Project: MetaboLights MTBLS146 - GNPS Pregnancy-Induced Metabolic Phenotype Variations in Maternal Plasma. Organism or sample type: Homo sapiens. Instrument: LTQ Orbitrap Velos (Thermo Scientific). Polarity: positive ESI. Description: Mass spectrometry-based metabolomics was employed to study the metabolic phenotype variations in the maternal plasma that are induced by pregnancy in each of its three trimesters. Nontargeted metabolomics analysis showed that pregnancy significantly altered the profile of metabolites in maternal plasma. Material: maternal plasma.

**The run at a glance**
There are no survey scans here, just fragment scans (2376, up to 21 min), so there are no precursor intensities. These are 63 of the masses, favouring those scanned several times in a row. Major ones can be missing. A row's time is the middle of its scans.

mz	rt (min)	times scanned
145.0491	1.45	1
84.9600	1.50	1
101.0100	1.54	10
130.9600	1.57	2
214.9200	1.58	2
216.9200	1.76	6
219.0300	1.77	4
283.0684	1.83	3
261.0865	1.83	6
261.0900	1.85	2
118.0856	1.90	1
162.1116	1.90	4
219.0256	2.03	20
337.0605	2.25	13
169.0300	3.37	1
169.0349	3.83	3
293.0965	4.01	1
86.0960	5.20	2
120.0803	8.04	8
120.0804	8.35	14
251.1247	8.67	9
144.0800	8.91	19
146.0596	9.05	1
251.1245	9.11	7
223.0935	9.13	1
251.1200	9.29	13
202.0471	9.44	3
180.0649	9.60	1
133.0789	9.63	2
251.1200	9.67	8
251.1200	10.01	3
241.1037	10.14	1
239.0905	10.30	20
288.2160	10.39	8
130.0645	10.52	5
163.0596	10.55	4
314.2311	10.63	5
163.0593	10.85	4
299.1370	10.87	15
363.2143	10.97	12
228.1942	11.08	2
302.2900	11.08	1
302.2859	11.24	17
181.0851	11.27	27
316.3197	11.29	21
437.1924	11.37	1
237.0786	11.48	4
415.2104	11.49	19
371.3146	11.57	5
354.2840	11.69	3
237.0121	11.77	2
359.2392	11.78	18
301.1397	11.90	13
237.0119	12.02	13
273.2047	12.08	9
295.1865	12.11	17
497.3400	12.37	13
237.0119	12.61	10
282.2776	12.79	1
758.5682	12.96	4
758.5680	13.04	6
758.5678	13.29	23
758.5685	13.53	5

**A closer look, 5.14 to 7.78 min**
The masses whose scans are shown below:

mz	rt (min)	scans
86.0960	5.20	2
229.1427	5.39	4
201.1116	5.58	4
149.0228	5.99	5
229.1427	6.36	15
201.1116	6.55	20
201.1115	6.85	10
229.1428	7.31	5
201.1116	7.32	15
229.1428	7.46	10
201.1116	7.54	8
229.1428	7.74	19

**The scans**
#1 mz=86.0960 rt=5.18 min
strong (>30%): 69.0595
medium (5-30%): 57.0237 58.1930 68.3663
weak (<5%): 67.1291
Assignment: The ion is C5H12N+. This scan alone may not settle the call. Much of the strong signal is not assigned to this ion.

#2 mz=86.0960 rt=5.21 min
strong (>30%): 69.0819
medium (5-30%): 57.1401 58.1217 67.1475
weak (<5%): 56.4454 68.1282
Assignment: Tentative composition C5H12N+. This scan alone may not settle the call. Much of the strong signal is not assigned to this ion.

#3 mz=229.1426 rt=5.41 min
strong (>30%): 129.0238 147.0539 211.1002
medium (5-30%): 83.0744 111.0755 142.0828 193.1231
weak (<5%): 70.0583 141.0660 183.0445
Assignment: The ion is C12H21O4+. This scan alone may not settle the call. Much of the strong signal is not assigned to this ion.

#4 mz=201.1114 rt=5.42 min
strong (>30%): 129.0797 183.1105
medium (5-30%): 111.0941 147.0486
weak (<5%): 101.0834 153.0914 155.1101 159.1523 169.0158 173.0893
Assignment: Tentative composition C10H17O4+. This scan alone may not settle the call. Much of the strong signal is not assigned to this ion.

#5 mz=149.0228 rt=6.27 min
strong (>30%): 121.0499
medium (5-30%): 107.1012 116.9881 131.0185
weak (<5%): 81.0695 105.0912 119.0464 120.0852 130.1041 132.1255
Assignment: Tentative composition C8H5O3+. This scan alone may not settle the call. Much of the strong signal is not assigned to this ion.

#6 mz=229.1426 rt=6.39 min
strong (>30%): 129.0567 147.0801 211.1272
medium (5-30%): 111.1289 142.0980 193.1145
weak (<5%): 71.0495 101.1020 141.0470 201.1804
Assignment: C12H21O4+; most likely C12H20O4 as [M+H]+. No structure assigned. Much of the strong signal is not assigned to this ion.

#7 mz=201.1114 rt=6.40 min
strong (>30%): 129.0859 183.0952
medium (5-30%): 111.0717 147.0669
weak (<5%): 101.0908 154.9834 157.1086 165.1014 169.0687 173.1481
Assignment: Tentative composition C10H17O4+. This scan alone may not settle the call. Much of the strong signal is not assigned to this ion.

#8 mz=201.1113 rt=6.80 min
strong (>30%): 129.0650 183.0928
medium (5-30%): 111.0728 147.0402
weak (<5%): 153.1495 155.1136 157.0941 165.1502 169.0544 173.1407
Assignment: Tentative composition C10H17O4+. This scan alone may not settle the call. Much of the strong signal is not assigned to this ion.

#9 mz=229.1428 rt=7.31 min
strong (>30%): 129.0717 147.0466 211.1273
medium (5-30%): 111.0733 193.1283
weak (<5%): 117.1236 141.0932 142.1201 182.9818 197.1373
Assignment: Tentative composition C12H21O4+. This scan alone may not settle the call. Much of the strong signal is not assigned to this ion.

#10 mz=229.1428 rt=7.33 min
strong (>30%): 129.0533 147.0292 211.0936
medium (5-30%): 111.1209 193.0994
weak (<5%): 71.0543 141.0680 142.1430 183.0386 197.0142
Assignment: Tentative composition C12H21O4+. This scan alone may not settle the call. Much of the strong signal is not assigned to this ion.

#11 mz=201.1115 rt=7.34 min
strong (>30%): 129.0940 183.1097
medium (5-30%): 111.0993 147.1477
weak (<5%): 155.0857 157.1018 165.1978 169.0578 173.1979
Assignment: Tentative composition C10H17O4+. This scan alone may not settle the call. Much of the strong signal is not assigned to this ion.

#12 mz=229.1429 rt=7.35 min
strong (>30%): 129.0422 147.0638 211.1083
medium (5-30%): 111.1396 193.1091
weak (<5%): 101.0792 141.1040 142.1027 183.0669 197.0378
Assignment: Tentative composition C12H21O4+. This scan alone may not settle the call. Much of the strong signal is not assigned to this ion.

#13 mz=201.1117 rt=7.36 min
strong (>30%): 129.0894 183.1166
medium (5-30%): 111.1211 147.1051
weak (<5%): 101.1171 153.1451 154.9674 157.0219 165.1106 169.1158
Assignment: Tentative composition C10H17O4+. This scan alone may not settle the call. Much of the strong signal is not assigned to this ion.

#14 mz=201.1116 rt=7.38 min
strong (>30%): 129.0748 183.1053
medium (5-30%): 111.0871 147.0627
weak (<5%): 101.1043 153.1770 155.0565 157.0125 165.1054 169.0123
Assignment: Tentative composition C10H17O4+. This scan alone may not settle the call. Much of the strong signal is not assigned to this ion.

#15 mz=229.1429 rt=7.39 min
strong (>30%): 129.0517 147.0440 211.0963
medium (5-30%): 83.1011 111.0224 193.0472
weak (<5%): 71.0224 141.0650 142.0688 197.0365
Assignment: Tentative composition C12H21O4+. This scan alone may not settle the call. Much of the strong signal is not assigned to this ion.

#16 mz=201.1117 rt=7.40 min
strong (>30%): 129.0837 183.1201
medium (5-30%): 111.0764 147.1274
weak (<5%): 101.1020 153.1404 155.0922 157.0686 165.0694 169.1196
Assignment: Tentative composition C10H17O4+. This scan alone may not settle the call. Much of the strong signal is not assigned to this ion.

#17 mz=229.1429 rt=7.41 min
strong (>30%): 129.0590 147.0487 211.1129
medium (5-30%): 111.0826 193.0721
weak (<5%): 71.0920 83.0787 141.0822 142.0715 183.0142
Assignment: Tentative composition C12H21O4+. This scan alone may not settle the call. Much of the strong signal is not assigned to this ion.

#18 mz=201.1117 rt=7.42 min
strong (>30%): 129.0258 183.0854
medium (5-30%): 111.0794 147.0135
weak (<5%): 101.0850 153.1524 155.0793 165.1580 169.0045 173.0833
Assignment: Tentative composition C10H17O4+. This scan alone may not settle the call. Much of the strong signal is not assigned to this ion.

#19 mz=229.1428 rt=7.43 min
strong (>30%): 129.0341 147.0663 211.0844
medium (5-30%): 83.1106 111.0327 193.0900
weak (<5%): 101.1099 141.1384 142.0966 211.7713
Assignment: The ion is C12H21O4+. This scan alone may not settle the call. Much of the strong signal is not assigned to this ion.

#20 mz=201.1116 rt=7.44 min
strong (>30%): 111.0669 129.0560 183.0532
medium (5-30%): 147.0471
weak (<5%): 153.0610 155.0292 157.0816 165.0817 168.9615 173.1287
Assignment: Tentative composition C10H17O4+. This scan alone may not settle the call. Much of the strong signal is not assigned to this ion.

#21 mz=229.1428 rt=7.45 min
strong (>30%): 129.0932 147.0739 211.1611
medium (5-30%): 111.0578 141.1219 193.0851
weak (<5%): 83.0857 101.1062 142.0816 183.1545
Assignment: Tentative composition C12H21O4+. This scan alone may not settle the call. Much of the strong signal is not assigned to this ion.

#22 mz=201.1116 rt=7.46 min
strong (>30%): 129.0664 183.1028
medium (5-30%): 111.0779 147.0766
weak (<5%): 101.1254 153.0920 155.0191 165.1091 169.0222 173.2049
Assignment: Tentative composition C10H17O4+. This scan alone may not settle the call. Much of the strong signal is not assigned to this ion.

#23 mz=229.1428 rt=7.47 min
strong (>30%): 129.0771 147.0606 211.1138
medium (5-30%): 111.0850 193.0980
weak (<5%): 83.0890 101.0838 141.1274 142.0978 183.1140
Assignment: The ion is C12H21O4+. This scan alone may not settle the call. Much of the strong signal is not assigned to this ion.

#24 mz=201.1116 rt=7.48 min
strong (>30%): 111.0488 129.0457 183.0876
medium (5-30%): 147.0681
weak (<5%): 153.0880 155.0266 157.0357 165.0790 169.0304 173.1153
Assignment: Tentative composition C10H17O4+. This scan alone may not settle the call. Much of the strong signal is not assigned to this ion.

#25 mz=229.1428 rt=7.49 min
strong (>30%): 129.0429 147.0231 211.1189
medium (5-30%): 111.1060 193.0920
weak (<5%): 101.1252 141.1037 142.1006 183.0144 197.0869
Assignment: Tentative composition C12H21O4+. This scan alone may not settle the call. Much of the strong signal is not assigned to this ion.

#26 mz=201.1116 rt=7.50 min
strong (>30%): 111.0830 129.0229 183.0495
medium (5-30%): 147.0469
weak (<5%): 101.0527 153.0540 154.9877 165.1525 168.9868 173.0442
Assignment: Tentative composition C10H17O4+. This scan alone may not settle the call. Much of the strong signal is not assigned to this ion.

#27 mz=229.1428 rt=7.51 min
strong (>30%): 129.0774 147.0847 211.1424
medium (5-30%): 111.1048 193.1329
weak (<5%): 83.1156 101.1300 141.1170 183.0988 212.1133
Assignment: Tentative composition C12H21O4+. This scan alone may not settle the call. Much of the strong signal is not assigned to this ion.

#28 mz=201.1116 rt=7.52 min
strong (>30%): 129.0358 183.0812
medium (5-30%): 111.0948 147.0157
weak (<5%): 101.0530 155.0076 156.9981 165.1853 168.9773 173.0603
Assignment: Tentative composition C10H17O4+. This scan alone may not settle the call. Much of the strong signal is not assigned to this ion.

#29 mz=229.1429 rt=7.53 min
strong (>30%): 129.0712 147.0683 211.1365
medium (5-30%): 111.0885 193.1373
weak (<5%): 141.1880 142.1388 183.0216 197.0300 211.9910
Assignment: Tentative composition C12H21O4+. Much of the strong signal is not assigned to this ion.

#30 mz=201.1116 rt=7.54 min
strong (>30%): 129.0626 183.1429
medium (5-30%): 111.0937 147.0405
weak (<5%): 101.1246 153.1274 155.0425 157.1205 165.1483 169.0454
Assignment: Tentative composition C10H17O4+. This scan alone may not settle the call. Much of the strong signal is not assigned to this ion.

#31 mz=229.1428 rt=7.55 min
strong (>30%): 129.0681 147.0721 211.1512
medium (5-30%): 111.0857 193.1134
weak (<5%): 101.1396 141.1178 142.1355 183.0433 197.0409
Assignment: Tentative composition C12H21O4+. This scan alone may not settle the call. Much of the strong signal is not assigned to this ion.

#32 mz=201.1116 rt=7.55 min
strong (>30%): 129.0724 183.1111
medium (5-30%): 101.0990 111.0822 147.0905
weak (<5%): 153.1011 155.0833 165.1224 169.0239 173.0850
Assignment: Tentative composition C10H17O4+. This scan alone may not settle the call. Much of the strong signal is not assigned to this ion.

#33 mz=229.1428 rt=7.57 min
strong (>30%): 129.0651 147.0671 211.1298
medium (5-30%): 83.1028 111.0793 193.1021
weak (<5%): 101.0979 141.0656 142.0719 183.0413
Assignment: Tentative composition C12H21O4+. This scan alone may not settle the call.

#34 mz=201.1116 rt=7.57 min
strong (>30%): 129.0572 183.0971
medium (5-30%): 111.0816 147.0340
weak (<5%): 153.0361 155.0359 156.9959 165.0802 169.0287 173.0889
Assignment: Tentative composition C10H17O4+. This scan alone may not settle the call.

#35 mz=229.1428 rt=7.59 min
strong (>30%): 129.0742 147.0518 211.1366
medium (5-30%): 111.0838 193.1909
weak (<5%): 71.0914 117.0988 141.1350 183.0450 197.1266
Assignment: Tentative composition C12H21O4+. This scan alone may not settle the call. Much of the strong signal is not assigned to this ion.

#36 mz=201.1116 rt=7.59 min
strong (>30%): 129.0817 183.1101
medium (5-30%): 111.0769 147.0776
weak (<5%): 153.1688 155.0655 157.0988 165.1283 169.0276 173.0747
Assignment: Tentative composition C10H17O4+. This scan alone may not settle the call. Much of the strong signal is not assigned to this ion.

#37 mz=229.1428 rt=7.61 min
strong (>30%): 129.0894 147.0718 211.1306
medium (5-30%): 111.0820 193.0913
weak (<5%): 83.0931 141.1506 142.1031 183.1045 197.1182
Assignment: Tentative composition C12H21O4+. This scan alone may not settle the call.

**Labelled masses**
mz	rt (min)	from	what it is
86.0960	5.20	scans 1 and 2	probably C5H12N+ (the spectrum may be mixed)
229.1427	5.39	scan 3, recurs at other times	probably C12H21O4+ (the spectrum may be mixed) (perhaps background, or a peak's tail)
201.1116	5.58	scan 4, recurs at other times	tentatively C10H17O4+ (the spectrum may be mixed) (perhaps background, or a peak's tail)
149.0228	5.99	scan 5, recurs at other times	tentatively C8H5O3+ (the spectrum may be mixed) (perhaps background, or a peak's tail)
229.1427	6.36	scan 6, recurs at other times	probably C12H20O4 [M+H]+ (the spectrum may be mixed) (perhaps background, or a peak's tail)
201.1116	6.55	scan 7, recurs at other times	tentatively C10H17O4+ (the spectrum may be mixed) (perhaps background, or a peak's tail)
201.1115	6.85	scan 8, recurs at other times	tentatively C10H17O4+ (the spectrum may be mixed) (perhaps background, or a peak's tail)
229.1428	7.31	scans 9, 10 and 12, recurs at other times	tentatively C12H21O4+ (the spectrum may be mixed) (perhaps background, or a peak's tail)
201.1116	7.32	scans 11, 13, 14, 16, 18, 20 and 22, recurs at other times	tentatively C10H17O4+ (the spectrum may be mixed) (perhaps background, or a peak's tail)
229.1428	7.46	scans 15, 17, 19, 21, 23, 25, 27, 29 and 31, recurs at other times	tentatively C12H21O4+ (the spectrum may be mixed) (perhaps background, or a peak's tail)
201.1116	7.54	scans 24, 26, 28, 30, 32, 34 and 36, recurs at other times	tentatively C10H17O4+ (the spectrum may be mixed) (perhaps background, or a peak's tail)
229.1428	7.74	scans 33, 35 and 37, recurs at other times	tentatively C12H21O4+ (perhaps background, or a peak's tail)